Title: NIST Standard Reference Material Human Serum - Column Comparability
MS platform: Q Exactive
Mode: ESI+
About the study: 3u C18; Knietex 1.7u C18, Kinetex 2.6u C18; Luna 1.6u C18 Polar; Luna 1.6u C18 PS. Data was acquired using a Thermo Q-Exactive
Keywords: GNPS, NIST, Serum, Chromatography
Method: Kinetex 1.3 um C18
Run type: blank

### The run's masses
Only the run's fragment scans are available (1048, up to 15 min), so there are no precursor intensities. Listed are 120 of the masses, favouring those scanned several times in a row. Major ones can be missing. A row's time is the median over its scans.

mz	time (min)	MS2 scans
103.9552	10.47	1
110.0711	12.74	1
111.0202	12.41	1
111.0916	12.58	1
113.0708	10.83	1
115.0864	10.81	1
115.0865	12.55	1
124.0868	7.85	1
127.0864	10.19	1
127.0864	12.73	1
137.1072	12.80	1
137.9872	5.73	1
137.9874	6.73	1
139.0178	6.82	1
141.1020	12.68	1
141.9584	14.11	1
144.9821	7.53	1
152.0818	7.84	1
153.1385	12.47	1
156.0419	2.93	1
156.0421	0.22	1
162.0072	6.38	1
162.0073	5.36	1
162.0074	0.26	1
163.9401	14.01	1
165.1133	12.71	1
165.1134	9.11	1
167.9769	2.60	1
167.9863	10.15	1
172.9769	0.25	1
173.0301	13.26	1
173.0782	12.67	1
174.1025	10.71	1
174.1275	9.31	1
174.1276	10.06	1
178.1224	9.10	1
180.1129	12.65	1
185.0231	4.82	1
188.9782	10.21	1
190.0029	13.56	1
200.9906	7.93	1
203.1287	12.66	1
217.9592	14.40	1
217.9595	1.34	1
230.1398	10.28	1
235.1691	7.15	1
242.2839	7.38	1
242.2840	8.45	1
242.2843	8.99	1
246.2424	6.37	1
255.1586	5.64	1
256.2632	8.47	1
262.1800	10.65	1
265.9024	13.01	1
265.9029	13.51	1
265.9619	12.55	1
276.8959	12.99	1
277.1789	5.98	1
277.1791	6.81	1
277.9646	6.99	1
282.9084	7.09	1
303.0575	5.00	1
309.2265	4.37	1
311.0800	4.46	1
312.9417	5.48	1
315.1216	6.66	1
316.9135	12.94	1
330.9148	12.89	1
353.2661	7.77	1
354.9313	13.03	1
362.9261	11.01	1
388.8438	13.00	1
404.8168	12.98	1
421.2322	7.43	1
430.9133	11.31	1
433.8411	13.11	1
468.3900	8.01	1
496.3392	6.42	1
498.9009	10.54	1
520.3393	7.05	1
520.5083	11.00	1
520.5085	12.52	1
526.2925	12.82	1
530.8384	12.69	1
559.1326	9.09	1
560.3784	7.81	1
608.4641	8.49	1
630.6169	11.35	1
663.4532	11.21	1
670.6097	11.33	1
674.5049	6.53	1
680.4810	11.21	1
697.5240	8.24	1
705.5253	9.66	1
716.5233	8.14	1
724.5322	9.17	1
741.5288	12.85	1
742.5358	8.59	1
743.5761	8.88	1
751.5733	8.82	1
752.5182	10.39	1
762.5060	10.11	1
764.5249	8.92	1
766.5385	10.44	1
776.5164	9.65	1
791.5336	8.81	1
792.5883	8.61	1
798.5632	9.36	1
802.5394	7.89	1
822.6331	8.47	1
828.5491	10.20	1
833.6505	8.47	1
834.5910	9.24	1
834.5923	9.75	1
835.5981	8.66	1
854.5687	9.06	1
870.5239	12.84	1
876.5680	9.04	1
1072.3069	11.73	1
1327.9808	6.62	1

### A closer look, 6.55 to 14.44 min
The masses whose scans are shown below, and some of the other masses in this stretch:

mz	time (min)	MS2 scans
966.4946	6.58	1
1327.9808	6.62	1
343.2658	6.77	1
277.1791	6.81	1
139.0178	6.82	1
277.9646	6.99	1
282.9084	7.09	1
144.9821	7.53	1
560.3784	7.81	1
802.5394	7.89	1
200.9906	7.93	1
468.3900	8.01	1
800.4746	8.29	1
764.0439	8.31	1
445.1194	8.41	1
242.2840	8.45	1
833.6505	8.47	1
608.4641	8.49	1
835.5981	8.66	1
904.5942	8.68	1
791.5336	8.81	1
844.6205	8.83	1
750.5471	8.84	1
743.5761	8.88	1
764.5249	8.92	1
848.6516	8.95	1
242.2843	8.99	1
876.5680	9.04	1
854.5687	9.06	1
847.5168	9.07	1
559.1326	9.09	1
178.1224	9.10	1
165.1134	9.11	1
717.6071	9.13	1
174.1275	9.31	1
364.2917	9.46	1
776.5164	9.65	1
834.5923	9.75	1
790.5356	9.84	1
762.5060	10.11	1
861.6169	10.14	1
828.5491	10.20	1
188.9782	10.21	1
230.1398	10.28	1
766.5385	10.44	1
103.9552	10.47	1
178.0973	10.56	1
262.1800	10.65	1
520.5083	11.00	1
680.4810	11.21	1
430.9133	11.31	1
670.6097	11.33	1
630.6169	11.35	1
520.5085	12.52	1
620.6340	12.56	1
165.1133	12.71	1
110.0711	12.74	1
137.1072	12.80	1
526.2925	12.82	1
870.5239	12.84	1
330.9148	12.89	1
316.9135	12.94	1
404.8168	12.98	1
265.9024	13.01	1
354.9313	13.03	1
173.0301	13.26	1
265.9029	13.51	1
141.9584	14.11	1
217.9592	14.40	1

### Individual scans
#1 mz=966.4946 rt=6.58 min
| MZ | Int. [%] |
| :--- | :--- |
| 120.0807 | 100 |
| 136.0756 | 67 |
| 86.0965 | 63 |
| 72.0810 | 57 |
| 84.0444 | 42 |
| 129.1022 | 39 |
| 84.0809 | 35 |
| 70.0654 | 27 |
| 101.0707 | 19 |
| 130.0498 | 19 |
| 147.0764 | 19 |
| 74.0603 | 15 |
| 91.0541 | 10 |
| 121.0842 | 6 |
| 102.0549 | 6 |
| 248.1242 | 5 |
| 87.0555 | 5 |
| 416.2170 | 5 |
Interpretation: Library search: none. No formula scored well.

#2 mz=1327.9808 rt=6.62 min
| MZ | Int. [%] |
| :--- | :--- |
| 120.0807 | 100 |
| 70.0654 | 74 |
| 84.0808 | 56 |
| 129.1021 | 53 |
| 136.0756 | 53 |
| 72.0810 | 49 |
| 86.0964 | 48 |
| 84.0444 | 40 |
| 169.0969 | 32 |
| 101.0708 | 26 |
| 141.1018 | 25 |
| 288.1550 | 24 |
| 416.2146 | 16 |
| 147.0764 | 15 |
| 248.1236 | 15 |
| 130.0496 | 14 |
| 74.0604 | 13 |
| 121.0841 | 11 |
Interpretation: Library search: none. No formula scored well.

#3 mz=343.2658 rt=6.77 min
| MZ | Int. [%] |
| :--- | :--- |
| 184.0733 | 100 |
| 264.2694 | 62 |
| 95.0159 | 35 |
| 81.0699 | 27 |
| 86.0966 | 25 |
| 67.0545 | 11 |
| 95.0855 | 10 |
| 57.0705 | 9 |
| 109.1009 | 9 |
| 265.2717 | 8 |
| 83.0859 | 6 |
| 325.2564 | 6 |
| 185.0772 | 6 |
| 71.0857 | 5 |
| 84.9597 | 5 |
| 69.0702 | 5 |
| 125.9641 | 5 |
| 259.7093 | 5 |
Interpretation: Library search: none. No formula scored well.

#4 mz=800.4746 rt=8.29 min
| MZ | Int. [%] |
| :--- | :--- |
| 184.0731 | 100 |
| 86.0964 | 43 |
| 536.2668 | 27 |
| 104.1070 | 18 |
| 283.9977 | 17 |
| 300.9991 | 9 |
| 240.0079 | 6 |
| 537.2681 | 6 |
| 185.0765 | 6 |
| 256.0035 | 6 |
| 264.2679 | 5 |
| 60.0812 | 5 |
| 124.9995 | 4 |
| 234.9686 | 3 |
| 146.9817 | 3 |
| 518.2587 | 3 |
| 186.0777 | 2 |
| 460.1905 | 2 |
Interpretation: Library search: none. No formula scored well.

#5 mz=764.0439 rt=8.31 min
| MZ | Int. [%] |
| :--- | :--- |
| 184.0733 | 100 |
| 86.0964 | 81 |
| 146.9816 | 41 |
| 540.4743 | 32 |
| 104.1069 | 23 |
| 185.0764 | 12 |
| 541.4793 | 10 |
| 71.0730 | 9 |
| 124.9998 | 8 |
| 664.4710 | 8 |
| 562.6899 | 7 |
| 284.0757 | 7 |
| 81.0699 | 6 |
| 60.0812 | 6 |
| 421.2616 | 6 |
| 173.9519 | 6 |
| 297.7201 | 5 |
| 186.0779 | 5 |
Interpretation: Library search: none. No formula scored well.

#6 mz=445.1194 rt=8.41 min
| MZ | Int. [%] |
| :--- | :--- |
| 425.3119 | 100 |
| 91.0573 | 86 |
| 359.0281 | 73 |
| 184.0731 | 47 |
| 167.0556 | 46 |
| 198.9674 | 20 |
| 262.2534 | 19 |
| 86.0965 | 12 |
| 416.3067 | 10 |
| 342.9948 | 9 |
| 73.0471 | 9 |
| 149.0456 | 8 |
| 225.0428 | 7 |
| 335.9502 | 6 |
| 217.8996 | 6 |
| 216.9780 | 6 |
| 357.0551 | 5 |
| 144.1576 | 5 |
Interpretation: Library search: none. No formula scored well.

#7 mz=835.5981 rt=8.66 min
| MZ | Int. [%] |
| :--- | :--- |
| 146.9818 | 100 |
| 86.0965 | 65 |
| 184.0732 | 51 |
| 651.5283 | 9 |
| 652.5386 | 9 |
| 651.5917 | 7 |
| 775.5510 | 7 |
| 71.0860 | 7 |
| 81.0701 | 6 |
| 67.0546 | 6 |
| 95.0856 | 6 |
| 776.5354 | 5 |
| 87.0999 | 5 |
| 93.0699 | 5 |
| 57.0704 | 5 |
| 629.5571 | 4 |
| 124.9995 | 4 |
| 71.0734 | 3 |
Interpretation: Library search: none. No formula scored well.

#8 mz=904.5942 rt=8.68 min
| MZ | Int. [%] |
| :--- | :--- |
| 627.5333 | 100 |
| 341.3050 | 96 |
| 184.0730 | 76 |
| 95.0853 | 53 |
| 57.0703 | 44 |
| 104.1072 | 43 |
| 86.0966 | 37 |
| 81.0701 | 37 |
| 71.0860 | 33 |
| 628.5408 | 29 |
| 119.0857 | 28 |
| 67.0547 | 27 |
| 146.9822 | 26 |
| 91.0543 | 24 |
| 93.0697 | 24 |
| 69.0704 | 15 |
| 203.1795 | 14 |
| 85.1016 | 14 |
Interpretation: Tentative composition C47H87NO13P+.
Peak formulas, by exact mass:
57.0703 C4H9+
67.0547 C5H7+
69.0704 C5H9+
71.0860 C5H11+
81.0701 C6H9+
85.1016 C6H13+
86.0966 C5H12N+
91.0543 C7H7+
93.0697 C7H9+
95.0853 C7H11+
104.1072 C5H14NO+
119.0857 C9H11+
184.0730 C5H15NO4P+
203.1795 C15H23+
341.3050 C21H41O3+
627.5333 C41H71O4+
628.5408 C37H75NO4P+

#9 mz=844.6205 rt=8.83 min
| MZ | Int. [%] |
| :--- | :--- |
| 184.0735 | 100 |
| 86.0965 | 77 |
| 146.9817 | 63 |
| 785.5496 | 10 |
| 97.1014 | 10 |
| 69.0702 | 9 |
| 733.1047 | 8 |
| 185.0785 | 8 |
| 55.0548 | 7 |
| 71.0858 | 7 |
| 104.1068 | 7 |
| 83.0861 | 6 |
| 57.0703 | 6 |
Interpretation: Tentative composition C48H88NNaO7P+. This ion alone may not settle the call.
Peak formulas, by exact mass:
55.0548 C4H7+
57.0703 C4H9+
69.0702 C5H9+
71.0858 C5H11+
83.0861 C6H11+
86.0965 C5H12N+
97.1014 C7H13+
104.1068 C5H14NO+
146.9817 C2H5NaO4P+

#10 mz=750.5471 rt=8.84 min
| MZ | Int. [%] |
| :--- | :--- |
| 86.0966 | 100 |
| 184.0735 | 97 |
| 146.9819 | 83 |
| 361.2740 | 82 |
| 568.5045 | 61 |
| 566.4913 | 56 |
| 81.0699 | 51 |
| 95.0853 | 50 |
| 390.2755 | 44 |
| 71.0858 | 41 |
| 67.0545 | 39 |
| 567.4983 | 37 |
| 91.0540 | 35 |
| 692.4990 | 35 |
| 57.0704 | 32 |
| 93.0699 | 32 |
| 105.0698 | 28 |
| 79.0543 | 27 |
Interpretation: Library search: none. No formula scored well.

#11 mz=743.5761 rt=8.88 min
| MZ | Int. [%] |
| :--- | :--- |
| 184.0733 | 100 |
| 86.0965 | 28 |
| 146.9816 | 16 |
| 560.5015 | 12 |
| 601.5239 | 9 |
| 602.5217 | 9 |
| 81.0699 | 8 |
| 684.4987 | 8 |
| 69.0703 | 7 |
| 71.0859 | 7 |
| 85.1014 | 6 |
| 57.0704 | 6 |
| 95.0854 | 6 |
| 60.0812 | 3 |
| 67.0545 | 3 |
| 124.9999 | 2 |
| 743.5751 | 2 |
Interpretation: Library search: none. No formula scored well.

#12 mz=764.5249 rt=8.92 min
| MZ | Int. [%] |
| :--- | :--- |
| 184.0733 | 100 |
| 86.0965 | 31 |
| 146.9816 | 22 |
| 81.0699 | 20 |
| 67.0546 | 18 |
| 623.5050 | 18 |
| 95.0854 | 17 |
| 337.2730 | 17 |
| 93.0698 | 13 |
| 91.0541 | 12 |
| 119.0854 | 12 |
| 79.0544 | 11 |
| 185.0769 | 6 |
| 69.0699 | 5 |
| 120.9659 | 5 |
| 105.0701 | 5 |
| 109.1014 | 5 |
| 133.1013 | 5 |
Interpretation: Tentative composition C43H75NO8P+.
Peak formulas, by exact mass:
67.0546 C5H7+
69.0699 C5H9+
79.0544 C6H7+
81.0699 C6H9+
86.0965 C5H12N+
91.0541 C7H7+
93.0698 C7H9+
95.0854 C7H11+
105.0701 C8H9+
109.1014 C8H13+
119.0854 C9H11+
133.1013 C10H13+
184.0733 C5H15NO4P+
337.2730 C21H37O3+
623.5050 C41H67O4+ loss of C2H8NO4P

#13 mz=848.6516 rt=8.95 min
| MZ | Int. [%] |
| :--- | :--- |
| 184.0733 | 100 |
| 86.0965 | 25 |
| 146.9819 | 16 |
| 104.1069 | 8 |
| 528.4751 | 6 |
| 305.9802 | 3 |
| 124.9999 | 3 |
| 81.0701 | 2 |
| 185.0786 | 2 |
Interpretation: Ion C50H91NO7P+, likely [M+H]+ of C50H90NO7P; structure open.
Peak formulas, by exact mass:
86.0965 C5H12N+
104.1069 C5H14NO+
184.0733 C5H15NO4P+

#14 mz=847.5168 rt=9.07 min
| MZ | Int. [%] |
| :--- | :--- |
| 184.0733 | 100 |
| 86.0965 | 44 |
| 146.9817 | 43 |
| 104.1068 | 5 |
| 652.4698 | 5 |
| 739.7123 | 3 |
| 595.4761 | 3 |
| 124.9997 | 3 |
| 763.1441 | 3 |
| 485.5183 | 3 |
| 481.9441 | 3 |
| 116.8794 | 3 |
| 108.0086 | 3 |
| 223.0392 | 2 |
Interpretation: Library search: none. No formula scored well.

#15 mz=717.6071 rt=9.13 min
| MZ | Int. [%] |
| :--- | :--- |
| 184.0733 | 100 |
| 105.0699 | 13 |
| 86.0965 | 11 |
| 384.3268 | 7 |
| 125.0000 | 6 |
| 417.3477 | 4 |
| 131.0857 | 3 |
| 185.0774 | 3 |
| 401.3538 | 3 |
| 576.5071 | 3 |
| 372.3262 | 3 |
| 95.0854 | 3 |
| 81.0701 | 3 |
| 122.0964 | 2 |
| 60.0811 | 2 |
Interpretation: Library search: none. No formula scored well.

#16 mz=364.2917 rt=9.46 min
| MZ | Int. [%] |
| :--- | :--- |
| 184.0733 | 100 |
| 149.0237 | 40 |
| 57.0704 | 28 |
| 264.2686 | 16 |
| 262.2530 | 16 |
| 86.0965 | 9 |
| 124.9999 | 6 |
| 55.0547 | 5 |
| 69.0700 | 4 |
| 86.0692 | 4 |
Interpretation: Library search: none. No formula scored well.

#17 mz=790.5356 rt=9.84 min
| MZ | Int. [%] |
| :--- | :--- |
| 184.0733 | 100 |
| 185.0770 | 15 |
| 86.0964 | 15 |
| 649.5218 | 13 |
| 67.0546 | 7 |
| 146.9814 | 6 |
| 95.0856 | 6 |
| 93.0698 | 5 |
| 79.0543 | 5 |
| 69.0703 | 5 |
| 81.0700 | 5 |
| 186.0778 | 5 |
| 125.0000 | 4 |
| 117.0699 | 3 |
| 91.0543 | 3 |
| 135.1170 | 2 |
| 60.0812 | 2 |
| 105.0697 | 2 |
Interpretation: Tentative composition C45H77NO8P+. Likely class: Glycerophospholipids.
Peak formulas, by exact mass:
67.0546 C5H7+
69.0703 C5H9+
79.0543 C6H7+
81.0700 C6H9+
86.0964 C5H12N+
93.0698 C7H9+
95.0856 C7H11+
184.0733 C5H15NO4P+

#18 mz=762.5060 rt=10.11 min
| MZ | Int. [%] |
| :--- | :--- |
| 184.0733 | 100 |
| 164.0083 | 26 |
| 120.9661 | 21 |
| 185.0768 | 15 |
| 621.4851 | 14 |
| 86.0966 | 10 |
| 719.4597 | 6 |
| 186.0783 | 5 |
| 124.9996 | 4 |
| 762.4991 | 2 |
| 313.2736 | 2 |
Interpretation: Tentative composition C41H74NNaO8P+. A better scan would help confirm this.
Peak formulas, by exact mass:
86.0966 C5H12N+
164.0083 C2H8NNaO4P+
621.4851 C39H66NaO4+ loss of C2H8NO4P
762.4991 precursor

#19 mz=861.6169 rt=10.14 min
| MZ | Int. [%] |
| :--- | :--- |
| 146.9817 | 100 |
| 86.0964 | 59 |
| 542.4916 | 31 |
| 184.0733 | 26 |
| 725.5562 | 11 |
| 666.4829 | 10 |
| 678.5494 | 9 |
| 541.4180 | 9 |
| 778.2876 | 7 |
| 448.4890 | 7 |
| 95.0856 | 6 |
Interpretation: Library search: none. No formula scored well.

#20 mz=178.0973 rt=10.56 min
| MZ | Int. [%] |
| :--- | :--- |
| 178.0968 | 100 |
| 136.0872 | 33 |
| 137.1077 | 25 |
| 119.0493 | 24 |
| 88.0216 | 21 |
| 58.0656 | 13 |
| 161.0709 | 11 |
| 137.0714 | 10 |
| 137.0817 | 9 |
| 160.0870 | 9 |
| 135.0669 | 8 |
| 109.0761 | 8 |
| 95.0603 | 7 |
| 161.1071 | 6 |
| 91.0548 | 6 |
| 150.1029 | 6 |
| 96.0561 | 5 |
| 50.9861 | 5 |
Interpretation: Ion C9H12N3O+, likely [M+H]+ of C9H11N3O; structure open.
Peak formulas, by exact mass:
58.0656 C3H8N+ loss of C6H4N2O
91.0548 C7H7+ loss of C2H5N3O
95.0603 C5H7N2+ loss of C4H5NO
96.0561 C4H6N3+ loss of C5H6O
109.0761 C6H9N2+ loss of C3H3NO
119.0493 C8H7O+ loss of CH5N3
135.0669 C8H9NO+•
136.0872 C7H10N3+ loss of C2H2O
137.0714 C7H9N2O+ loss of C2H3N
150.1029 C8H12N3+ loss of CO
160.0870 C9H10N3+ loss of H2O
161.0709 C9H9N2O+ loss of NH3
178.0968 precursor

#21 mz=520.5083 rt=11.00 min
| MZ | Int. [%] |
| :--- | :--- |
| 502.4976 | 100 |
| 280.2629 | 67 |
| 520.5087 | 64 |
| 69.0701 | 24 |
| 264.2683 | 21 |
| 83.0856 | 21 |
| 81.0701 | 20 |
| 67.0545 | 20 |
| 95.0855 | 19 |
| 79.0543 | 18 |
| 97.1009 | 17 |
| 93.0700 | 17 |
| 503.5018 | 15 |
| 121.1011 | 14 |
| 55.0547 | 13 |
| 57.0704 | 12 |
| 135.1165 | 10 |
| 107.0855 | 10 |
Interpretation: Ion C34H66NO2+, likely [M+H-H2O]+ of C34H67NO3; structure open.
Peak formulas, by exact mass:
55.0547 C4H7+
57.0704 C4H9+
67.0545 C5H7+
69.0701 C5H9+
79.0543 C6H7+
81.0701 C6H9+
83.0856 C6H11+
93.0700 C7H9+
95.0855 C7H11+
97.1009 C7H13+
107.0855 C8H11+
121.1011 C9H13+
135.1165 C10H15+
264.2683 C18H34N+
280.2629 C18H34NO+
502.4976 C34H64NO+ loss of H2O
520.5087 precursor

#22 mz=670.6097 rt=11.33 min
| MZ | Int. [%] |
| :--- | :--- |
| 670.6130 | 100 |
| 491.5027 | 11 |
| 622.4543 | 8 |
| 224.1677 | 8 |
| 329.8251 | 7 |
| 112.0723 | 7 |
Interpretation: Tentative composition C42H81NNaO3+. This ion alone may not settle the call.

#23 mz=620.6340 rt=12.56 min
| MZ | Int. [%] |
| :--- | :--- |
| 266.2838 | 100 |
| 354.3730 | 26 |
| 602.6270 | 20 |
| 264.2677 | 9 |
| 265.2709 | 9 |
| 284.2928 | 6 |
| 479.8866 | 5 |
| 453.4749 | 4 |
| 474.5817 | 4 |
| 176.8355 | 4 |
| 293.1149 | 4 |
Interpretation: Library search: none. Ranked ion formulas (unconfirmed): C41H82NO2+, score 0.90. If C41H82NO2+: assigned ions: 354.3730 C23H48NO+, 266.2838 C18H36N+, 264.2677 C18H34N+.

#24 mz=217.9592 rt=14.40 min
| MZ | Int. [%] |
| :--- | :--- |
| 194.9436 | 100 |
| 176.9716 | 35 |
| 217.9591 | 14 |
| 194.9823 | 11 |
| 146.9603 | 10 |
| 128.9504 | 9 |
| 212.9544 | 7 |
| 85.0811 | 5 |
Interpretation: Reads as inorganic or metal-containing ion.

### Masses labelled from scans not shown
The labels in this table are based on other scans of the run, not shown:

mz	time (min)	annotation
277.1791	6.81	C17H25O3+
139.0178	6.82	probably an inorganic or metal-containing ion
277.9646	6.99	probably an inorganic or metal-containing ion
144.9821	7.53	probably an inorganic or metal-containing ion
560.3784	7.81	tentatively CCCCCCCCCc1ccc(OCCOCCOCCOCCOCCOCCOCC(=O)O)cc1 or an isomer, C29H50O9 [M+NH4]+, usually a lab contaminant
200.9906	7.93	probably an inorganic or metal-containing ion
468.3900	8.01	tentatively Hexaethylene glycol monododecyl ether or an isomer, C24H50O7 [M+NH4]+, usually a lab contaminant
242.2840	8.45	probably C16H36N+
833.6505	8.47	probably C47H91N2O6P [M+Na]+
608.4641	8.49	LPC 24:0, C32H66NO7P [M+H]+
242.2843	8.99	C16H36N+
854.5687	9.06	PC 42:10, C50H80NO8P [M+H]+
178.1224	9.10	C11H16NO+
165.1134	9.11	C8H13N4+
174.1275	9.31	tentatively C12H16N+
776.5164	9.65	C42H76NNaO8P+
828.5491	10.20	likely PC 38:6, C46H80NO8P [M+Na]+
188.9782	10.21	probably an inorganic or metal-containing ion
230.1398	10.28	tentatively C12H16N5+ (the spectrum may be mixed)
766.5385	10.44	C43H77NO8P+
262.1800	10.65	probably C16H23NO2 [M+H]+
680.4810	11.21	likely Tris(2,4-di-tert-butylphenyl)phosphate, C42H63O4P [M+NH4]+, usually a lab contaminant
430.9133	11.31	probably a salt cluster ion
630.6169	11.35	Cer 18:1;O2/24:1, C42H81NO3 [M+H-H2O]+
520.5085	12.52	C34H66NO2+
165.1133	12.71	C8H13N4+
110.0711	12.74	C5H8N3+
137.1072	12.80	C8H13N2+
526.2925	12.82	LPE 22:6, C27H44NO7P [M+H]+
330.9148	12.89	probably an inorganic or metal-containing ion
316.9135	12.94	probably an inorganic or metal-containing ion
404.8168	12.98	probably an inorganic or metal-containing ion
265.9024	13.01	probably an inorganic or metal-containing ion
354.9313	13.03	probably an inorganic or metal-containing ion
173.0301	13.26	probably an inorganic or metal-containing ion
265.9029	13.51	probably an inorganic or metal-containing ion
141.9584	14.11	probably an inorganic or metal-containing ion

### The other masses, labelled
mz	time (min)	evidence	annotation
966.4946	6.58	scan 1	unlabelled
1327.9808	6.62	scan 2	unlabelled
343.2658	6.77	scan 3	unlabelled
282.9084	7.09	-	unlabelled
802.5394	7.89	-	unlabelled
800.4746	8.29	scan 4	unlabelled
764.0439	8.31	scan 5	unlabelled
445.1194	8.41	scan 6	unlabelled
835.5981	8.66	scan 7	unlabelled
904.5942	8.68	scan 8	tentatively C47H87NO13P+
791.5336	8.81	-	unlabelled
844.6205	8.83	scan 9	tentatively C48H88NNaO7P+
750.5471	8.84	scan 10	unlabelled
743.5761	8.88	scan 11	unlabelled
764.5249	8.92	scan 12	tentatively C43H75NO8P+
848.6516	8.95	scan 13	probably C50H90NO7P [M+H]+
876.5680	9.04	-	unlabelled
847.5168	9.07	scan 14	unlabelled
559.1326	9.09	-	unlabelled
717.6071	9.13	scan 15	unlabelled
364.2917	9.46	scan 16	unlabelled
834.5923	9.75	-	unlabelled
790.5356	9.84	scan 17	tentatively C45H77NO8P+
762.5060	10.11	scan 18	tentatively C41H74NNaO8P+
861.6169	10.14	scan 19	unlabelled
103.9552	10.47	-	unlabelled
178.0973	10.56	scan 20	probably C9H11N3O [M+H]+
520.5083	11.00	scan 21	probably C34H67NO3 [M+H-H2O]+
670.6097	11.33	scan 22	tentatively C42H81NNaO3+
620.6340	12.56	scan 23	unlabelled
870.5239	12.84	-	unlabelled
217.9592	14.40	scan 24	probably an inorganic or metal-containing ion